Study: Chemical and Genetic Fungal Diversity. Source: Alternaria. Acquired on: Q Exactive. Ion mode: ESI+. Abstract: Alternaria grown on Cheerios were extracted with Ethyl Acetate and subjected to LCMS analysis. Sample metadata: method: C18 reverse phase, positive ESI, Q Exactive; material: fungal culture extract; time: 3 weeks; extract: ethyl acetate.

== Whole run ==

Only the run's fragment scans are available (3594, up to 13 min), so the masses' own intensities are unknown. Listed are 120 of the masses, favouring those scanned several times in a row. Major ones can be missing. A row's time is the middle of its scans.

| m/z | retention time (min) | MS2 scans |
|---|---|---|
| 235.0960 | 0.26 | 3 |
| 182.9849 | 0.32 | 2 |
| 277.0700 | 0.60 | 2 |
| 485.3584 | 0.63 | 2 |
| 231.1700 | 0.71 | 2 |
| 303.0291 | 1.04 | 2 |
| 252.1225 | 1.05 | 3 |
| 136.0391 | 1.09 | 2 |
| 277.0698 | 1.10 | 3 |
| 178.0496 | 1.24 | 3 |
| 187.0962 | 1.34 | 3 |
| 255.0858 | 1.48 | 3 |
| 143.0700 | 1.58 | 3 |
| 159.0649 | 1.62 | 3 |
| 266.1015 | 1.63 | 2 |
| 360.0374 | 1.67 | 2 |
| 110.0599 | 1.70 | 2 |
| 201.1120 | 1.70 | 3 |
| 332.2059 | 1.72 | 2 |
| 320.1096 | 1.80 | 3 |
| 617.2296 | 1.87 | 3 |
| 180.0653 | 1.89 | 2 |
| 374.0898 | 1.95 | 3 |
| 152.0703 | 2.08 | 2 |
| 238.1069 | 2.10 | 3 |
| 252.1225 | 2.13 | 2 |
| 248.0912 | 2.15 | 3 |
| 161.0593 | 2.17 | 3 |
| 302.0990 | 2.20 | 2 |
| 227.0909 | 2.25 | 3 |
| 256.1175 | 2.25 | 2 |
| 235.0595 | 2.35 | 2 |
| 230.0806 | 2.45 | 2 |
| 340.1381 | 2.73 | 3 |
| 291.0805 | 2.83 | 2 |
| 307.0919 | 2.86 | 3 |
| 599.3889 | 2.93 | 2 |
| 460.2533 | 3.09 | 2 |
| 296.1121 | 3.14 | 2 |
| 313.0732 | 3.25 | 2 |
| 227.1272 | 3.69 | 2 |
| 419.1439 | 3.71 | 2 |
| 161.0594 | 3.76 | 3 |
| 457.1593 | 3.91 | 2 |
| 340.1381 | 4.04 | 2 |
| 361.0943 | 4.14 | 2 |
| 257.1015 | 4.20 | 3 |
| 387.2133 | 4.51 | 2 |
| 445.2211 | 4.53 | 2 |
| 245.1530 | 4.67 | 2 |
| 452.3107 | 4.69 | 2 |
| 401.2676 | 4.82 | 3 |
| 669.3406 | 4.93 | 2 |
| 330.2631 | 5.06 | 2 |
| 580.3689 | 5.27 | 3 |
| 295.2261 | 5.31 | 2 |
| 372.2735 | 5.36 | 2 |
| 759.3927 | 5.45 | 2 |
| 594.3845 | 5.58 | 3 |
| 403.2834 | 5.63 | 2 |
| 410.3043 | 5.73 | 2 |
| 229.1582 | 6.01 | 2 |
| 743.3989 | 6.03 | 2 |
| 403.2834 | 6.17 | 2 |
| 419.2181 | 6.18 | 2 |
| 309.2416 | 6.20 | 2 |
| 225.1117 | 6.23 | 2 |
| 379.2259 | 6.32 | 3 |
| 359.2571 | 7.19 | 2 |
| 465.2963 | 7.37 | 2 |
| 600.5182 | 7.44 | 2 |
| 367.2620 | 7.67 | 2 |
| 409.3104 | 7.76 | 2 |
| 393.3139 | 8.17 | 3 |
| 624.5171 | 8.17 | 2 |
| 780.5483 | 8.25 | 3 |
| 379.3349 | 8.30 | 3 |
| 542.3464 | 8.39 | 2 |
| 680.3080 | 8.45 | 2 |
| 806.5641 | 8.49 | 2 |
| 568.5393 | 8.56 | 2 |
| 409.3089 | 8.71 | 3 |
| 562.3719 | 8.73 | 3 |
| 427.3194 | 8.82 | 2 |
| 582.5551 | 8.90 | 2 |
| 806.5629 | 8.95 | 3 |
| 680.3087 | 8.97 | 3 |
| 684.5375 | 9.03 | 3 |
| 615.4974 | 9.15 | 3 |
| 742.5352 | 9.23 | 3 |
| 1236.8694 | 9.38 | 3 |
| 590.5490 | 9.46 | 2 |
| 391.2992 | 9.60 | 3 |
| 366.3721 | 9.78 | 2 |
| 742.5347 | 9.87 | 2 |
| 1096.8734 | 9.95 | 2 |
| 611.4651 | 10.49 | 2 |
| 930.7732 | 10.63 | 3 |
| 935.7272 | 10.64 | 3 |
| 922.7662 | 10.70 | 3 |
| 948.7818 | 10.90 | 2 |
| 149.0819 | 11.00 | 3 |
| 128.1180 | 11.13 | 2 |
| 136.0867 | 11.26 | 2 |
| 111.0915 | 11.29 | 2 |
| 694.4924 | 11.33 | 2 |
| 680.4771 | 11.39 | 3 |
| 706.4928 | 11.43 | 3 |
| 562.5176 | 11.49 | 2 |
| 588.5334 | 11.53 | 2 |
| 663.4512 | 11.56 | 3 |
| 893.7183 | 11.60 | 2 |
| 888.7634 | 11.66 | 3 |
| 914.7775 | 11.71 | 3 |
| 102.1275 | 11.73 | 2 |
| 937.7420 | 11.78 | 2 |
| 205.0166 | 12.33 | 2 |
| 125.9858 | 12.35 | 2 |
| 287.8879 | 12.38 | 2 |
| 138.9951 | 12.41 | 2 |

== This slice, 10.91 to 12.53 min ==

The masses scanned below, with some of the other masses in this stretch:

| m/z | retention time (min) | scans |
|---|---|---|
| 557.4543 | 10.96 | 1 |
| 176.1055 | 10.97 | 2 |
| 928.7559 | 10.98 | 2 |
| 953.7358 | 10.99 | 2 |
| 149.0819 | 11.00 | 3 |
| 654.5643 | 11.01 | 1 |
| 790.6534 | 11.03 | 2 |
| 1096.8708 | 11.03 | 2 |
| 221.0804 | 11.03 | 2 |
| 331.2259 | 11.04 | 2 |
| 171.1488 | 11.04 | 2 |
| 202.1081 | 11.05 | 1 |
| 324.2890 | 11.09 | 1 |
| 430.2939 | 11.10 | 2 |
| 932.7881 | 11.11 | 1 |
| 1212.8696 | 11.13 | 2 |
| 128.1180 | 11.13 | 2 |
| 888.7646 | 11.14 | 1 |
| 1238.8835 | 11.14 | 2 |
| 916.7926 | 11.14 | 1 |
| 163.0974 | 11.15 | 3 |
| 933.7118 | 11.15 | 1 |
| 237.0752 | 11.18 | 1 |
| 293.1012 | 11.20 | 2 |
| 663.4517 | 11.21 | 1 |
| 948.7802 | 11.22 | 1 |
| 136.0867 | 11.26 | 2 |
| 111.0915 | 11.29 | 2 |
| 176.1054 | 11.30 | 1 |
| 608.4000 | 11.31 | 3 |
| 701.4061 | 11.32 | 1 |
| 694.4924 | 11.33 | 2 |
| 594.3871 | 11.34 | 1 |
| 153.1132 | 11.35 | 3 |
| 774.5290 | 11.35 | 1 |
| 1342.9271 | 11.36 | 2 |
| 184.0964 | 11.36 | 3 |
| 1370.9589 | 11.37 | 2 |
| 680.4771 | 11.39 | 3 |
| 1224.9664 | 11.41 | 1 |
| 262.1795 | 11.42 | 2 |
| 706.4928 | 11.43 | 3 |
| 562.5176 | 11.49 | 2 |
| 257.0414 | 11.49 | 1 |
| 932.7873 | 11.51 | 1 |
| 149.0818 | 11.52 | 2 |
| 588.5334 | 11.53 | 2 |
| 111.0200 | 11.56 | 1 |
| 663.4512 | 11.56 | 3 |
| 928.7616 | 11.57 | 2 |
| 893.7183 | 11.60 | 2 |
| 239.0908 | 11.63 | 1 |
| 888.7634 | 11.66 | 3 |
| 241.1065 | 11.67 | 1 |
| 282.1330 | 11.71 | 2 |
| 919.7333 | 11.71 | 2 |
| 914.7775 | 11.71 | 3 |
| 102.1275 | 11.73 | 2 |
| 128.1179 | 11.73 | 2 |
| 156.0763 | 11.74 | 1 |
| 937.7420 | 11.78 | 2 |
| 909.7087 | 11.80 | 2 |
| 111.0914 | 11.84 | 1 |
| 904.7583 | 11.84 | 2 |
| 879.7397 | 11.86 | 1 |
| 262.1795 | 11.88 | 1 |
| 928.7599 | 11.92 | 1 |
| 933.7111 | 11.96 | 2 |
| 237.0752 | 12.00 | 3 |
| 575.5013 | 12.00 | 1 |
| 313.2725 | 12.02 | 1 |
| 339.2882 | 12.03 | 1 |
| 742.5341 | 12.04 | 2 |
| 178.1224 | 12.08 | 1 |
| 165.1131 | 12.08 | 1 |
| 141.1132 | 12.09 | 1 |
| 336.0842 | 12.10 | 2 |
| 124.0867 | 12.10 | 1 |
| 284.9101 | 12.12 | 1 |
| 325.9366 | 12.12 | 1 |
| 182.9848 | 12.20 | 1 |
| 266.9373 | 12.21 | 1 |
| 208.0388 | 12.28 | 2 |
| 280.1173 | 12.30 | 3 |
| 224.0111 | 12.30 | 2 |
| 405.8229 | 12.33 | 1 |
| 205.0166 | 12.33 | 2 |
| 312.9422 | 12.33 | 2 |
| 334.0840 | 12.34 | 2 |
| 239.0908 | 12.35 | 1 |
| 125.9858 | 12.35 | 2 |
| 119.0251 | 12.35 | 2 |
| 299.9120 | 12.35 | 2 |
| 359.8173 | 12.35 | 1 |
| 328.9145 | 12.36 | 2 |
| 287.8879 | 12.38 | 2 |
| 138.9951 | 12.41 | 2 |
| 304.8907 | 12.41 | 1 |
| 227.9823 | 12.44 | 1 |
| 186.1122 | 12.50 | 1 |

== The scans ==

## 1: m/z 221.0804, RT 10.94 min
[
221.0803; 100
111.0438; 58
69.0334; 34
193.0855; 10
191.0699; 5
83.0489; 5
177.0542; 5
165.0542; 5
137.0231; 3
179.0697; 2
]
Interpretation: The ion is C12H13O4+. Possibly formed in the source.
Annotated peaks: 221.0803 C12H13O4+ (precursor); 193.0855 C11H13O3+ (CO lost); 191.0699 C11H11O3+ (CH2O lost); 177.0542 C10H9O3+ (C2H4O lost); 165.0542 C9H9O3+ (C3H4O lost); 137.0231 C7H5O3+ (C5H8O lost); 111.0438 C6H7O2+; 83.0489 C5H7O+; 69.0334 C4H5O+

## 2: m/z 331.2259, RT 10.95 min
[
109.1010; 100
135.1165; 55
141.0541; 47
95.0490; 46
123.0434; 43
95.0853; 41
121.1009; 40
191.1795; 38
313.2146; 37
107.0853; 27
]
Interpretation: The ion is C21H31O3+.
Annotated peaks: 313.2146 C21H29O2+ (H2O lost); 191.1795 C14H23+; 141.0541 C7H9O3+; 135.1165 C10H15+; 123.0434 C7H7O2+; 121.1009 C9H13+; 109.1010 C8H13+; 107.0853 C8H11+; 95.0853 C7H11+; 95.0490 C6H7O+

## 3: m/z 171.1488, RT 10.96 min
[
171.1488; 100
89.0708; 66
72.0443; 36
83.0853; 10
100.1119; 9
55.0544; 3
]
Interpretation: Ion C9H19N2O+, likely [M+H]+ of C9H18N2O; structure open.
Candidates for C9H18N2O [M+H]+, with the chance of each: 28% 3-Cyclohexyl-1,1-dimethylurea, CN(C)C(=O)NC1CCCCC1; 72% other
Annotated peaks: 171.1488 C9H19N2O+ (precursor); 100.1119 C6H14N+ (C3H5NO lost); 89.0708 C3H9N2O+ (C6H10 lost); 83.0853 C6H11+ (C3H8N2O lost); 72.0443 C3H6NO+ (C6H13N lost)

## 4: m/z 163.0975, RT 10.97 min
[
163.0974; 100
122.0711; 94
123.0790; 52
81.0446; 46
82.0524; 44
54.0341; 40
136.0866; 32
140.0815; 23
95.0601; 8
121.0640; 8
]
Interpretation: The ion is C8H11N4+.
Annotated peaks: 163.0974 C8H11N4+ (precursor); 136.0866 C7H10N3+ (HCN lost); 123.0790 C6H9N3+•; 122.0711 C6H8N3+ (C2H3N lost); 95.0601 C5H7N2+ (C3H4N2 lost); 81.0446 C4H5N2+ (C4H6N2 lost); 54.0341 C3H4N+

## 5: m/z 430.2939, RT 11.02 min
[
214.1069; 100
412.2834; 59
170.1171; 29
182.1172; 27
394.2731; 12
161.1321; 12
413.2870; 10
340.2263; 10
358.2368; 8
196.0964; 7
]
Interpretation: Level 2: C26H39NO4 | [M+H]+ | CCC(C)c1c(O)c(C(=O)C2C3C(C)CC(C)CC3C=CC2C2(C)OC2C)c(O)n1C.
Annotated peaks: 412.2834 C26H38NO3+ (H2O lost); 394.2731 C26H36NO2+ (2 H2O lost); 358.2368 C22H32NO3+ (*C1C=CC2CC(C)CC(C)C2C1C(=O)c1c(O)c(C(C)CC)n(C)c1O); 340.2263 C22H30NO2+ (C4H10O2 lost); 214.1069 C10H16NO4+; 196.0964 C10H14NO3+ (*C(=O)c1c(O)c(C(C)CC)n(C)c1O); 182.1172 C10H16NO2+; 170.1171 C9H16NO2+ (*c1c(O)c(C(C)CC)n(C)c1O); 161.1321 C12H17+

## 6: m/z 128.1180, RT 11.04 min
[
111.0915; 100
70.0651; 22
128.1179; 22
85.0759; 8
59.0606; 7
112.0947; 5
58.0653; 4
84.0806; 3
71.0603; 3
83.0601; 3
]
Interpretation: The ion is C6H14N3+.
Candidates for C6H13N3 [M+H]+, with the chance of each: 10% 2-(2-methyl-4,5-dihydroimidazol-1-yl)ethanamine, CC1=NCCN1CCN; 90% other
Annotated peaks: 128.1179 C6H14N3+ (precursor); 111.0915 C6H11N2+ (NH3 lost); 85.0759 C4H9N2+ (C2H5N lost); 70.0651 C4H8N+ (C2H6N2 lost); 59.0606 C2H7N2+ (C4H7N lost); 58.0653 C3H8N+ (C3H6N2 lost)

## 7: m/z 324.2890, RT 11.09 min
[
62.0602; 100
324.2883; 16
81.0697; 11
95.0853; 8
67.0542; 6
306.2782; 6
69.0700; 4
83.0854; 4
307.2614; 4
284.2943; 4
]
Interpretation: [M+H]+ of NAE 18:2, C20H37NO2.
Annotated peaks: 324.2883 C20H38NO2+ (precursor); 306.2782 C20H36NO+ (H2O lost); 95.0853 C7H11+; 83.0854 C6H11+; 81.0697 C6H9+; 69.0700 C5H9+; 67.0542 C5H7+; 62.0602 C2H8NO+

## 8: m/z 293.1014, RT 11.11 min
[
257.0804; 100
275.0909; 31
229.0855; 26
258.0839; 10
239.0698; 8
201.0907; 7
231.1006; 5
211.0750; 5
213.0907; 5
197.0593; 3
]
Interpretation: Level 2: Altenuene | C15H16O6 | [M+H]+ | COc1cc(O)c2c(c1)C1=CC(O)C(O)CC1(C)OC2=O.
Annotated peaks: 275.0909 C15H15O5+ (H2O lost); 257.0804 C15H13O4+ (2 H2O lost); 239.0698 C15H11O3+ (3 H2O lost); 231.1006 C14H15O3+ (CH2O3 lost); 229.0855 C14H13O3+ (CH2O2 + H2O lost); 213.0907 C14H13O2+ (CH4O4 lost); 211.0750 C14H11O2+; 201.0907 C13H13O2+ (C2H4O4 lost); 197.0593 C13H9O2+

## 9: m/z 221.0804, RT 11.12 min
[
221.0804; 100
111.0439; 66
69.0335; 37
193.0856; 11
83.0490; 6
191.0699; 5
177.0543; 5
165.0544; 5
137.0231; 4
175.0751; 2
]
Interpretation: The ion is C12H13O4+. Possibly formed in the source.
Annotated peaks: 221.0804 C12H13O4+ (precursor); 193.0856 C11H13O3+ (CO lost); 191.0699 C11H11O3+ (CH2O lost); 177.0543 C10H9O3+ (C2H4O lost); 165.0544 C9H9O3+ (C3H4O lost); 137.0231 C7H5O3+ (C5H8O lost); 111.0439 C6H7O2+; 83.0490 C5H7O+; 69.0335 C4H5O+

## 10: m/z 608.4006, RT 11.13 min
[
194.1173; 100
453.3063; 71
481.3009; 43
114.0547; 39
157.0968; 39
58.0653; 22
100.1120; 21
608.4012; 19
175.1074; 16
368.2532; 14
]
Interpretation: Ion C31H54N5O7+, likely [M+H]+ of C31H53N5O7; structure open. Class: Peptidomimetics.
Candidates for C31H53N5O7 [M+H]+, with the chance of each: 7% CCC(C)C1NC(=O)C2CCCN2C(=O)C(C(C)CC)OC(=O)CCNC(=O)C(C)N(C)C(=O)C(C(C)CC)N(C)C1=O; 6% CCC(C)C1N=C(O)C2CCCN2C(=O)C(CC(C)C)OC(=O)CCN=C(O)C(C)N(C)C(=O)C(C(C)CC)N(C)C1=O; 87% other
Annotated peaks: 608.4012 C31H54N5O7+ (precursor); 481.3009 C24H41N4O6+; 453.3063 C23H41N4O5+; 368.2532 C19H34N3O4+; 194.1173 C11H16NO2+; 175.1074 C7H15N2O3+; 157.0968 C7H13N2O2+; 114.0547 C5H8NO2+; 100.1120 C6H14N+; 58.0653 C3H8N+

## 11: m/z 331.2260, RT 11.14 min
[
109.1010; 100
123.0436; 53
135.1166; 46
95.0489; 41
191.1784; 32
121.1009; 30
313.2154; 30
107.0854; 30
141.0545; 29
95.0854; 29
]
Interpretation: The ion is C21H31O3+. Class: Prenol lipids.
Annotated peaks: 313.2154 C21H29O2+ (H2O lost); 191.1784 C14H23+; 141.0545 C7H9O3+; 135.1166 C10H15+; 123.0436 C7H7O2+; 121.1009 C9H13+; 109.1010 C8H13+; 107.0854 C8H11+; 95.0854 C7H11+; 95.0489 C6H7O+

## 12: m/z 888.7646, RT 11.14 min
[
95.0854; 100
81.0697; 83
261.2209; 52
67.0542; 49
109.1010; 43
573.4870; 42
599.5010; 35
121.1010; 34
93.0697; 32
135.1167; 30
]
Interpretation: The ion is C55H102NO7+.
Annotated peaks: 599.5010 C39H67O4+; 573.4870 C37H65O4+; 261.2209 C18H29O+; 135.1167 C10H15+; 121.1010 C9H13+; 109.1010 C8H13+; 95.0854 C7H11+; 93.0697 C7H9+; 81.0697 C6H9+; 67.0542 C5H7+

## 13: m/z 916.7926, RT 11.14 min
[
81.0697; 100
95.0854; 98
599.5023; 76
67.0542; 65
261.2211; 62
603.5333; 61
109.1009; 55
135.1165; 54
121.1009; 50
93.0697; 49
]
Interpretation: The ion is C57H106NO7+. Class: Glycerolipids.
Annotated peaks: 603.5333 C39H71O4+; 599.5023 C39H67O4+; 261.2211 C18H29O+; 135.1165 C10H15+; 121.1009 C9H13+; 109.1009 C8H13+; 95.0854 C7H11+; 93.0697 C7H9+; 81.0697 C6H9+; 67.0542 C5H7+

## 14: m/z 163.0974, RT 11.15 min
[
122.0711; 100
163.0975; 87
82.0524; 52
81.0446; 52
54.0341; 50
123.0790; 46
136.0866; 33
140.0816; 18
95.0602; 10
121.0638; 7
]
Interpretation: The ion is C8H11N4+.
Annotated peaks: 163.0975 C8H11N4+ (precursor); 136.0866 C7H10N3+ (HCN lost); 123.0790 C6H9N3+•; 122.0711 C6H8N3+ (C2H3N lost); 95.0602 C5H7N2+ (C3H4N2 lost); 81.0446 C4H5N2+ (C4H6N2 lost); 54.0341 C3H4N+

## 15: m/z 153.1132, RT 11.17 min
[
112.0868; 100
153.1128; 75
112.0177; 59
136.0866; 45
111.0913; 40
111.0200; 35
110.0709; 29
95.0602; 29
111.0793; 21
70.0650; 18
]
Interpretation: The ion is C7H13N4+.
Annotated peaks: 153.1128 C7H13N4+ (precursor); 136.0866 C7H10N3+ (NH3 lost); 112.0868 C5H10N3+ (C2H3N lost); 111.0913 C6H11N2+ (CH2N2 lost); 110.0709 C5H8N3+ (C2H5N lost); 95.0602 C5H7N2+ (C2H6N2 lost); 70.0650 C4H8N+ (C3H5N3 lost)

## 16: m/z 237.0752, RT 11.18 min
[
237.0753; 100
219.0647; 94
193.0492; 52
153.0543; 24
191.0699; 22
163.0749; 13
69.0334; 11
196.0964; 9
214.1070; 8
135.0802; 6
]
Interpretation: [M+H]+ of C12H12O5; a weak lead is Radicinin, CC=Cc1cc2c(c(=O)o1)C(=O)C(O)C(C)O2 or something close to it.
Candidates for C12H12O5 [M+H]+, with the chance of each: 34% Radicinin, CC=Cc1cc2c(c(=O)o1)C(=O)C(O)C(C)O2; 12% CC=Cc1cc2c(c(=O)o1)C(=O)C(O)(CC)O2; 54% other
Annotated peaks: 237.0753 C12H13O5+ (precursor); 219.0647 C12H11O4+ (H2O lost); 193.0492 C10H9O4+ (C2H4O lost); 191.0699 C11H11O3+ (CH2O2 lost); 163.0749 C10H11O2+ (C2H2O3 lost); 153.0543 C8H9O3+ (C4H4O2 lost); 135.0802 C9H11O+; 69.0334 C4H5O+

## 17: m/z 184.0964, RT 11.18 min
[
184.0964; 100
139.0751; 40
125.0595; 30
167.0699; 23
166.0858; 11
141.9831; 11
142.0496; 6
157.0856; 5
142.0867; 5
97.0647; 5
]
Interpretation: The ion is C9H14NO3+.
Candidates for C9H13NO3 [M+H]+, with the chance of each: 10% 3-Aipta, CC(=O)C1=C(O)C(C(C)C)NC1=O; 90% other
Annotated peaks: 184.0964 C9H14NO3+ (precursor); 167.0699 C9H11O3+ (NH3 lost); 166.0858 C9H12NO2+ (H2O lost); 157.0856 C8H13O3+ (HCN lost); 142.0867 C7H12NO2+ (C2H2O lost); 142.0496 C6H8NO3+ (C3H6 lost); 139.0751 C8H11O2+ (CH3NO lost); 125.0595 C7H9O2+ (C2H5NO lost); 97.0647 C6H9O+ (C3H5NO2 lost)

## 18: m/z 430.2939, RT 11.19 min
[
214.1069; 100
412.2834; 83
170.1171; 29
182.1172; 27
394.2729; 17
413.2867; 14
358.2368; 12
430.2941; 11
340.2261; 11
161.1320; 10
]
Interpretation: C26H39NO4, [M+H]+, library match (level 2). SMILES CCC(C)c1c(O)c(C(=O)C2C3C(C)CC(C)CC3C=CC2C2(C)OC2C)c(O)n1C.
Annotated peaks: 430.2941 C26H40NO4+ (precursor); 412.2834 C26H38NO3+ (H2O lost); 394.2729 C26H36NO2+ (2 H2O lost); 358.2368 C22H32NO3+ (*C1C=CC2CC(C)CC(C)C2C1C(=O)c1c(O)c(C(C)CC)n(C)c1O); 340.2261 C22H30NO2+ (C4H10O2 lost); 214.1069 C10H16NO4+; 182.1172 C10H16NO2+; 170.1171 C9H16NO2+ (*c1c(O)c(C(C)CC)n(C)c1O); 161.1320 C12H17+

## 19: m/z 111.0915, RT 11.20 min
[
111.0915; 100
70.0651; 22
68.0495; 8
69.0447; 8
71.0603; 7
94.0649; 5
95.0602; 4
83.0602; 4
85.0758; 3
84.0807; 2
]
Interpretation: The ion is C6H11N2+.
Annotated peaks: 111.0915 C6H11N2+ (precursor); 95.0602 C5H7N2+ (CH4 lost); 94.0649 C6H8N+ (NH3 lost); 85.0758 C4H9N2+ (C2H2 lost); 84.0807 C5H10N+ (HCN lost); 83.0602 C4H7N2+ (C2H4 lost); 71.0603 C3H7N2+ (C3H4 lost); 70.0651 C4H8N+ (C2H3N lost); 69.0447 C3H5N2+ (C3H6 lost); 68.0495 C4H6N+ (C2H5N lost)

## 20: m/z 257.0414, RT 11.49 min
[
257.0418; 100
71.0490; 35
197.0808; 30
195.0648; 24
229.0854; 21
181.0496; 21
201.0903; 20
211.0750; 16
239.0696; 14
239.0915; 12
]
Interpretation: Small ions: 71.0490 C4H7O+.

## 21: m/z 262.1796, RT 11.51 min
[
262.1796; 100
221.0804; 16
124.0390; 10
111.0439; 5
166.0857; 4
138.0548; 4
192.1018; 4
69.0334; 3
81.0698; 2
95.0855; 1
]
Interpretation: Ion C16H24NO2+, likely [M+H]+ of C16H23NO2; structure open.
Candidates for C16H23NO2 [M+H]+, with the chance of each: 16% C=CC1(C)CC(C)CC(C)C1c1c(O)cc[nH]c1=O; 16% deoxy-PF1140, CC1CC(C)C2c3c(ccnc3O)OC(C)C2(C)C1; 4% Hypocrellutin C, CC1CC(C)C2c3c(O)ccnc3OC(C)(C1)C2C; 4% CCC1CC(CC)C2C3CC(c4c(O)[nH]c(O)c43)C12; 60% other
Annotated peaks: 262.1796 C16H24NO2+ (precursor); 192.1018 C11H14NO2+ (C5H10 lost); 166.0857 C9H12NO2+ (C7H12 lost); 138.0548 C7H8NO2+; 124.0390 C6H6NO2+; 111.0439 C6H7O2+; 95.0855 C7H11+; 81.0698 C6H9+; 69.0334 C4H5O+

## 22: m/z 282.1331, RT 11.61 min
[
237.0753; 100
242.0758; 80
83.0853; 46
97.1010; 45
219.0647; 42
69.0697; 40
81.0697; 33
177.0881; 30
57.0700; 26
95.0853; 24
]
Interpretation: Ion C14H20NO5+, likely [M+NH4]+ of C14H16O5; structure open.
Candidates for C14H16O5 [M+NH4]+, with the chance of each: 12% ethyl 4,6-dimethoxy-3-methyl-1-benzofuran-2-carboxylate, CCOC(=O)c1oc2cc(OC)cc(OC)c2c1C; 8% CCOC(=O)c1c(C)oc2cc(OCC)c(O)cc12; 8% ethyl 5,6-dimethoxy-2-methyl-1-benzofuran-3-carboxylate, CCOC(=O)c1c(C)oc2cc(OC)c(OC)cc12; 72% other
Annotated peaks: 237.0753 C12H13O5+ (C2H7N lost); 219.0647 C12H11O4+; 97.1010 C7H13+; 95.0853 C7H11+; 83.0853 C6H11+; 81.0697 C6H9+; 69.0697 C5H9+; 57.0700 C4H9+

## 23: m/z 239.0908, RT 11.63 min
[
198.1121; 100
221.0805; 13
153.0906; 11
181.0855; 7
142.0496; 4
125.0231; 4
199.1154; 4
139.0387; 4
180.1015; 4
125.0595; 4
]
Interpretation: Ion C12H15O5+, likely [M+H]+ of C12H14O5; structure open. Some main peaks are unassigned, so the spectrum may be mixed.

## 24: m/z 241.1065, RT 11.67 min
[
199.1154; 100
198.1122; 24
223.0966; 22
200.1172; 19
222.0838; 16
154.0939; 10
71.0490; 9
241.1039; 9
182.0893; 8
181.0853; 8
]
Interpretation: Best ion formula, uncertain: C12H17O5+. Another ion of the same compound would help confirm this. Some main peaks are unassigned, so the spectrum may be mixed.

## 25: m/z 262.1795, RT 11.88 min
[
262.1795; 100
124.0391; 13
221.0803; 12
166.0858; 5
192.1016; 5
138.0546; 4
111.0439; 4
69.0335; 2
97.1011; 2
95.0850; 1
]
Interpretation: Ion C16H24NO2+, likely [M+H]+ of C16H23NO2; structure open.
Candidates for C16H23NO2 [M+H]+, with the chance of each: 16% C=CC1(C)CC(C)CC(C)C1c1c(O)cc[nH]c1=O; 16% deoxy-PF1140, CC1CC(C)C2c3c(ccnc3O)OC(C)C2(C)C1; 4% Hypocrellutin C, CC1CC(C)C2c3c(O)ccnc3OC(C)(C1)C2C; 4% CCC1CC(CC)C2C3CC(c4c(O)[nH]c(O)c43)C12; 60% other
Annotated peaks: 262.1795 C16H24NO2+ (precursor); 192.1016 C11H14NO2+ (C5H10 lost); 166.0858 C9H12NO2+ (C7H12 lost); 138.0546 C7H8NO2+; 124.0391 C6H6NO2+; 111.0439 C6H7O2+; 97.1011 C7H13+; 95.0850 C7H11+; 69.0335 C4H5O+

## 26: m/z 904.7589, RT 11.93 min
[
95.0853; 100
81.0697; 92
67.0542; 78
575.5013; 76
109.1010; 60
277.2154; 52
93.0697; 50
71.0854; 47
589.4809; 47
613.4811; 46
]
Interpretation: The ion is C55H102NO8+.
Annotated peaks: 589.4809 C37H65O5+; 575.5013 C37H67O4+; 277.2154 C18H29O2+; 109.1010 C8H13+; 95.0853 C7H11+; 93.0697 C7H9+; 81.0697 C6H9+; 71.0854 C5H11+; 67.0542 C5H7+

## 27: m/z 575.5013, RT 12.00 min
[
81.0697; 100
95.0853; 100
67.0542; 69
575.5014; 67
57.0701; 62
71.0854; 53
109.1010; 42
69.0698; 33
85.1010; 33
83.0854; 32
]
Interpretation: The ion is C37H67O4+. Class: Glycerolipids.
Annotated peaks: 575.5014 C37H67O4+ (precursor); 109.1010 C8H13+; 95.0853 C7H11+; 85.1010 C6H13+; 83.0854 C6H11+; 81.0697 C6H9+; 71.0854 C5H11+; 69.0698 C5H9+; 67.0542 C5H7+; 57.0701 C4H9+

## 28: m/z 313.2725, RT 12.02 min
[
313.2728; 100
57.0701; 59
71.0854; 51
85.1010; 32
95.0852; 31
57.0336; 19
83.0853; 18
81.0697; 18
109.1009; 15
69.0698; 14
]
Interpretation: The ion is C19H37O3+. Class: Glycerolipids.
Annotated peaks: 313.2728 C19H37O3+ (precursor); 109.1009 C8H13+; 95.0852 C7H11+; 85.1010 C6H13+; 83.0853 C6H11+; 81.0697 C6H9+; 71.0854 C5H11+; 69.0698 C5H9+; 57.0701 C4H9+; 57.0336 C3H5O+

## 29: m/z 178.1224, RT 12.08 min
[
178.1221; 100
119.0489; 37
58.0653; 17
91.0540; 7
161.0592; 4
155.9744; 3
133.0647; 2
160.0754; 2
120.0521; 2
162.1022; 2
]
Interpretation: The ion is C11H16NO+.
Candidates for C11H16NO [M]+, with the chance of each: 20% (3-formylphenyl)methyl-trimethylazanium, C[N+](C)(C)Cc1cccc(C=O)c1; 20% (2-formylphenyl)methyl-trimethylazanium, C[N+](C)(C)Cc1ccccc1C=O; 16% trimethyl(phenacyl)azanium, C[N+](C)(C)CC(=O)c1ccccc1; 4% (4-formylphenyl)methyl-trimethylazanium, C[N+](C)(C)Cc1ccc(C=O)cc1; 40% other
Annotated peaks: 178.1221 C11H16NO+ (precursor); 133.0647 C9H9O+ (C2H7N lost); 119.0489 C8H7O+ (C3H9N lost); 91.0540 C7H7+ (C4H9NO lost); 58.0653 C3H8N+

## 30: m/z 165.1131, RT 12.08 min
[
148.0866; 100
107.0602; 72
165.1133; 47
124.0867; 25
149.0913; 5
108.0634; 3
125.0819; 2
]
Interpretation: The ion is C8H13N4+.
Annotated peaks: 165.1133 C8H13N4+ (precursor); 148.0866 C8H10N3+ (NH3 lost); 124.0867 C6H10N3+ (C2H3N lost); 107.0602 C6H7N2+ (C2H6N2 lost)

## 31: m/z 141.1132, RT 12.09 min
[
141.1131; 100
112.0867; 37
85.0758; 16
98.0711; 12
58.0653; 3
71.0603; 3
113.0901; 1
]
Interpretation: C6H12N4, seen as [M+H]+. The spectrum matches Methenamine, C1N2CN3CN1CN(C2)C3 (MSI level 2).
Annotated peaks: 141.1131 C6H13N4+ (precursor); 112.0867 C5H10N3+ (CH3N lost); 98.0711 C4H8N3+ (C2H5N lost); 85.0758 C4H9N2+ (C2H4N2 lost); 71.0603 C3H7N2+ (C3H6N2 lost); 58.0653 C3H8N+ (C3H5N3 lost)

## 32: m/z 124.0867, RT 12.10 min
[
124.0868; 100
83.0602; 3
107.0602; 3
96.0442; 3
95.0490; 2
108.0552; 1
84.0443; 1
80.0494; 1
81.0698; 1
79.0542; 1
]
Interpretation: The ion is C6H10N3+. Class: Diazines.
Annotated peaks: 124.0868 C6H10N3+ (precursor); 108.0552 C5H6N3+ (CH4 lost); 107.0602 C6H7N2+ (NH3 lost); 83.0602 C4H7N2+ (C2H3N lost); 80.0494 C5H6N+ (CH4N2 lost)

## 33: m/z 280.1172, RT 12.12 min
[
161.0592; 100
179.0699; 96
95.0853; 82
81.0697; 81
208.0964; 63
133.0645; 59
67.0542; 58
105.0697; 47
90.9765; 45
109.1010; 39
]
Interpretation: Best ion formula, uncertain: C14H18NO5+.
Candidates for C14H17NO5 [M+H]+, with the chance of each: 26% C=C1C(O)C2(C(=O)N1OC)C(=CCC)C=CC(=O)C2O; 9% CCC=C1C=CC(=O)C(O)C12C(=O)N(OC)C1(C)OC21; 65% other
Annotated peaks: 208.0964 C11H14NO3+ (C3H4O2 lost); 179.0699 C10H11O3+; 161.0592 C10H9O2+; 133.0645 C9H9O+; 109.1010 C8H13+; 105.0697 C8H9+; 95.0853 C7H11+; 81.0697 C6H9+; 67.0542 C5H7+

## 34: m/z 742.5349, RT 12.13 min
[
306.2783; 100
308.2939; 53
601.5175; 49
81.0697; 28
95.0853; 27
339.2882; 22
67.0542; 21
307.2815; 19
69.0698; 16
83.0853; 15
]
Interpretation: [M+H]+ of PE 36:3, C41H76NO8P (rule-based lipid annotation).
Annotated peaks: 601.5175 C39H69O4+; 339.2882 C21H39O3+; 308.2939 C20H38NO+; 306.2783 C20H36NO+; 95.0853 C7H11+; 83.0853 C6H11+; 81.0697 C6H9+; 69.0698 C5H9+; 67.0542 C5H7+

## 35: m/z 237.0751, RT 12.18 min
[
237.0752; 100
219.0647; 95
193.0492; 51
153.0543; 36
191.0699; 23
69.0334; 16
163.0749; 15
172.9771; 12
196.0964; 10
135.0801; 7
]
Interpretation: [M+H]+ of C12H12O5; a weak lead is Radicinin, CC=Cc1cc2c(c(=O)o1)C(=O)C(O)C(C)O2 or something close to it.
Candidates for C12H12O5 [M+H]+, with the chance of each: 34% Radicinin, CC=Cc1cc2c(c(=O)o1)C(=O)C(O)C(C)O2; 12% CC=Cc1cc2c(c(=O)o1)C(=O)C(O)(CC)O2; 54% other
Annotated peaks: 237.0752 C12H13O5+ (precursor); 219.0647 C12H11O4+ (H2O lost); 193.0492 C10H9O4+ (C2H4O lost); 191.0699 C11H11O3+ (CH2O2 lost); 163.0749 C10H11O2+ (C2H2O3 lost); 153.0543 C8H9O3+ (C4H4O2 lost); 135.0801 C9H11O+; 69.0334 C4H5O+

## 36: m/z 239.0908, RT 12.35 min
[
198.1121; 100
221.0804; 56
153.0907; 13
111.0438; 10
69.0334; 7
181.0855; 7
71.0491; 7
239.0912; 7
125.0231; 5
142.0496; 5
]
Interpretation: Ion C12H15O5+, likely [M+H]+ of C12H14O5; structure open. Some main peaks are unassigned, so the spectrum may be mixed.

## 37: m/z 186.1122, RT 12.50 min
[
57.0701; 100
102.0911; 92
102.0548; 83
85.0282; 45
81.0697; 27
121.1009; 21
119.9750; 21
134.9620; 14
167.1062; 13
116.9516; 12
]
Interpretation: Ion C9H16NO3+, likely [M+H]+ of C9H15NO3; structure open.
Candidates for C9H15NO3 [M+H]+, with the chance of each: 4% 2-methyl-N-(3-oxobutanoyl)butanamide, CCC(C)C(=O)NC(=O)CC(C)=O; 3% N-(3-oxobutanoyl)pentanamide, CCCCC(=O)NC(=O)CC(C)=O; 3% CC(=O)CC(=O)NC(=O)CC(C)C (in silico); 90% other
Annotated peaks: 102.0911 C5H12NO+ (C4H4O2 lost); 102.0548 C4H8NO2+ (C5H8O lost); 85.0282 C4H5O2+; 81.0697 C6H9+; 57.0701 C4H9+

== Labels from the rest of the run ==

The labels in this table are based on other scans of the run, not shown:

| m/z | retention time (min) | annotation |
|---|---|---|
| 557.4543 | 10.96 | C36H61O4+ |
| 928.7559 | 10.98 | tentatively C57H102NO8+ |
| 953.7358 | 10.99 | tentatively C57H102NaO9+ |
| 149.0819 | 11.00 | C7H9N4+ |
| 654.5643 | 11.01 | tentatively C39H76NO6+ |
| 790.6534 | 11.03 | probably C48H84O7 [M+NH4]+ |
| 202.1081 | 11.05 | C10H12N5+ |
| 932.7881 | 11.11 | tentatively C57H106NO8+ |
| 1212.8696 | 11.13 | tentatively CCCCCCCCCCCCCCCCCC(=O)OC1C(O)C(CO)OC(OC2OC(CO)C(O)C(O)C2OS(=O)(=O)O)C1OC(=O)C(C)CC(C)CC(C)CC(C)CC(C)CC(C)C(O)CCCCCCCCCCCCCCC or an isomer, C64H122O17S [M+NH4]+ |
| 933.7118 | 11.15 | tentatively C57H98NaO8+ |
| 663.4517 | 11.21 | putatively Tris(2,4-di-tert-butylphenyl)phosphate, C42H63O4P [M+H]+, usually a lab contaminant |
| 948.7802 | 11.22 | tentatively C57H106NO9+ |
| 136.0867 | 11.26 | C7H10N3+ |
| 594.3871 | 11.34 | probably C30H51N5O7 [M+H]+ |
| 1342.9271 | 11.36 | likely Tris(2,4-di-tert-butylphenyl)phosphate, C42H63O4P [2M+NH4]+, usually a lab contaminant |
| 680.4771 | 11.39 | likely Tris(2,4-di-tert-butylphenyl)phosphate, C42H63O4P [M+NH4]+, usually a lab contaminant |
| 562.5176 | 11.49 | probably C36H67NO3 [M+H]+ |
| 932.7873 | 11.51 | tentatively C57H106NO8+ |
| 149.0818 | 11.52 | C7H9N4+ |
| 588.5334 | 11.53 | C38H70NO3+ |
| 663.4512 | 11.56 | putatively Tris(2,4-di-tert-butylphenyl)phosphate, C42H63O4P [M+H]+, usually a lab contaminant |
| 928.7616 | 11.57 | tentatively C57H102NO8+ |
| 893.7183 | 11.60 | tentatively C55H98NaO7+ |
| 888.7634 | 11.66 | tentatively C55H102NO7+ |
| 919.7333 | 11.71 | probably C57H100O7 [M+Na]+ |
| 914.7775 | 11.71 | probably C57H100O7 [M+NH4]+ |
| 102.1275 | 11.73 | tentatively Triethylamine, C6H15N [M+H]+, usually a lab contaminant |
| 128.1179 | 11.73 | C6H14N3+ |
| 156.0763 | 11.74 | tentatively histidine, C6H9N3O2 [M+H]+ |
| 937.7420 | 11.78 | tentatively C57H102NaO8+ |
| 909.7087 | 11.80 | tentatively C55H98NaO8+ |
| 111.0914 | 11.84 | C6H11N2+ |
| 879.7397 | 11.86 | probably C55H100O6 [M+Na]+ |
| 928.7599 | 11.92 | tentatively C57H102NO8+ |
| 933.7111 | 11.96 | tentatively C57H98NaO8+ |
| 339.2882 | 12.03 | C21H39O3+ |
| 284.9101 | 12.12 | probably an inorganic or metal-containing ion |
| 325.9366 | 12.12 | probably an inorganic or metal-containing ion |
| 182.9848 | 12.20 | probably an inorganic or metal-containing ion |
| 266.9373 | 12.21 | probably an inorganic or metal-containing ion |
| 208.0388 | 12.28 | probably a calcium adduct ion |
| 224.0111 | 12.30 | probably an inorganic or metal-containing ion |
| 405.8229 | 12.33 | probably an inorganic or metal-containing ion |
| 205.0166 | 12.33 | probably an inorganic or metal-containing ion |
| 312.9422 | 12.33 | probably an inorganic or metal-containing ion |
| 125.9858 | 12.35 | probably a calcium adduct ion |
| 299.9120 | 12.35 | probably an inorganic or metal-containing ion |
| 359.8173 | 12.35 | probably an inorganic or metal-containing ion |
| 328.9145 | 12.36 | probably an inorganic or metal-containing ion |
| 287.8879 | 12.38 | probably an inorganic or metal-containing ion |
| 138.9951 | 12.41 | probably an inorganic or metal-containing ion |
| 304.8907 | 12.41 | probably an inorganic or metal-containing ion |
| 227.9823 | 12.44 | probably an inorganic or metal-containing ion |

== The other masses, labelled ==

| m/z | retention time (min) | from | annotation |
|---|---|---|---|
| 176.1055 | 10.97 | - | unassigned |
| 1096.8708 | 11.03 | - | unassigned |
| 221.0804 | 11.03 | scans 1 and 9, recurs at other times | C12H13O4+ (perhaps background, or a peak's tail) |
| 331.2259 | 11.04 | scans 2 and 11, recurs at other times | C21H31O3+ (perhaps background, or a peak's tail) |
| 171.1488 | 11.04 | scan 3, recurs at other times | probably C9H18N2O [M+H]+ (perhaps background, or a peak's tail) |
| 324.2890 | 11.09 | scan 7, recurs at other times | NAE 18:2, C20H37NO2 [M+H]+ (perhaps background, or a peak's tail) |
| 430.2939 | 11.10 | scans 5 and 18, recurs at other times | putatively CCC(C)c1c(O)c(C(=O)C2C3C(C)CC(C)CC3C=CC2C2(C)OC2C)c(O)n1C, C26H39NO4 [M+H]+ (perhaps background, or a peak's tail) |
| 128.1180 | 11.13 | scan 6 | C6H14N3+ |
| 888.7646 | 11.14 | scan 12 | C55H102NO7+ |
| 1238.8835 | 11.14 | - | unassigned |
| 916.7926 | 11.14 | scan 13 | C57H106NO7+ |
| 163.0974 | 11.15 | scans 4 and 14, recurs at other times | C8H11N4+ (perhaps background, or a peak's tail) |
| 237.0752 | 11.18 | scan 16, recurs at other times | tentatively Radicinin or an isomer, C12H12O5 [M+H]+ (perhaps background, or a peak's tail) |
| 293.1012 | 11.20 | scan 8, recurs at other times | putatively Altenuene, C15H16O6 [M+H]+ (perhaps background, or a peak's tail) |
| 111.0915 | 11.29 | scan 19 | C6H11N2+ |
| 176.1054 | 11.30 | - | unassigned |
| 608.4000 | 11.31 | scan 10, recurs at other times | probably C31H53N5O7 [M+H]+ (perhaps background, or a peak's tail) |
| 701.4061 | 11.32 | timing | probably [M+K]+ of the molecule that gives 680.4771 (likely Tris(2,4-di-tert-butylphenyl)phosphate), usually a lab contaminant |
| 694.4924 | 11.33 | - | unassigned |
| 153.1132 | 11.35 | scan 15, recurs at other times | C7H13N4+ (perhaps background, or a peak's tail) |
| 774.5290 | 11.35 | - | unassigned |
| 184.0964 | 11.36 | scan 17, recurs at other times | C9H14NO3+ (perhaps background, or a peak's tail) |
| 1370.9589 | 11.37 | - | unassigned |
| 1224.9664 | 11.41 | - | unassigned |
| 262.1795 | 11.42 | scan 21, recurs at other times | probably C16H23NO2 [M+H]+ (perhaps background, or a peak's tail) |
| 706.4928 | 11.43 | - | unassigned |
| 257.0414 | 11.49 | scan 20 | unassigned |
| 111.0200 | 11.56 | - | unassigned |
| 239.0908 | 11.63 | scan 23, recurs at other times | probably C12H14O5 [M+H]+ (the spectrum may be mixed) (perhaps background, or a peak's tail) |
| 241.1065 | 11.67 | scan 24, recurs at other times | tentatively C12H17O5+ (the spectrum may be mixed) (perhaps background, or a peak's tail) |
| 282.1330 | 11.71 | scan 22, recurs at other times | probably C14H16O5 [M+NH4]+ (perhaps background, or a peak's tail) |
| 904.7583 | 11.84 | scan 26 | C55H102NO8+ |
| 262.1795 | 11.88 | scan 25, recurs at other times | probably C16H23NO2 [M+H]+ (perhaps background, or a peak's tail) |
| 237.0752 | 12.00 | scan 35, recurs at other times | tentatively Radicinin or an isomer, C12H12O5 [M+H]+ (perhaps background, or a peak's tail) |
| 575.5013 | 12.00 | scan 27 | C37H67O4+ |
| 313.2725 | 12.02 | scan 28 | C19H37O3+ |
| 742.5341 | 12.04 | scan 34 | PE 36:3, C41H76NO8P [M+H]+ |
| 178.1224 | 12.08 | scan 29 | C11H16NO+ |
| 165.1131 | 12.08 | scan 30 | C8H13N4+ |
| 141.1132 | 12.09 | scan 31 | putatively Methenamine, C6H12N4 [M+H]+, usually a lab contaminant |
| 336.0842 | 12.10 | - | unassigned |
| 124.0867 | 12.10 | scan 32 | C6H10N3+ |
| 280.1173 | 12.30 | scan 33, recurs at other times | tentatively C14H18NO5+ (perhaps background, or a peak's tail) |
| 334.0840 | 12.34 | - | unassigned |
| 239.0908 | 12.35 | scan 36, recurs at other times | probably C12H14O5 [M+H]+ (the spectrum may be mixed) (perhaps background, or a peak's tail) |
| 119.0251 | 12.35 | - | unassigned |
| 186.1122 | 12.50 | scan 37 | probably C9H15NO3 [M+H]+ |

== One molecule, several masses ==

- At 11.39 min, 2 masses probably come from one molecule, likely Tris(2,4-di-tert-butylphenyl)phosphate (C42H63O4P), usually a lab contaminant: 680.4771 [M+NH4]+ and 701.4061 [M+K]+.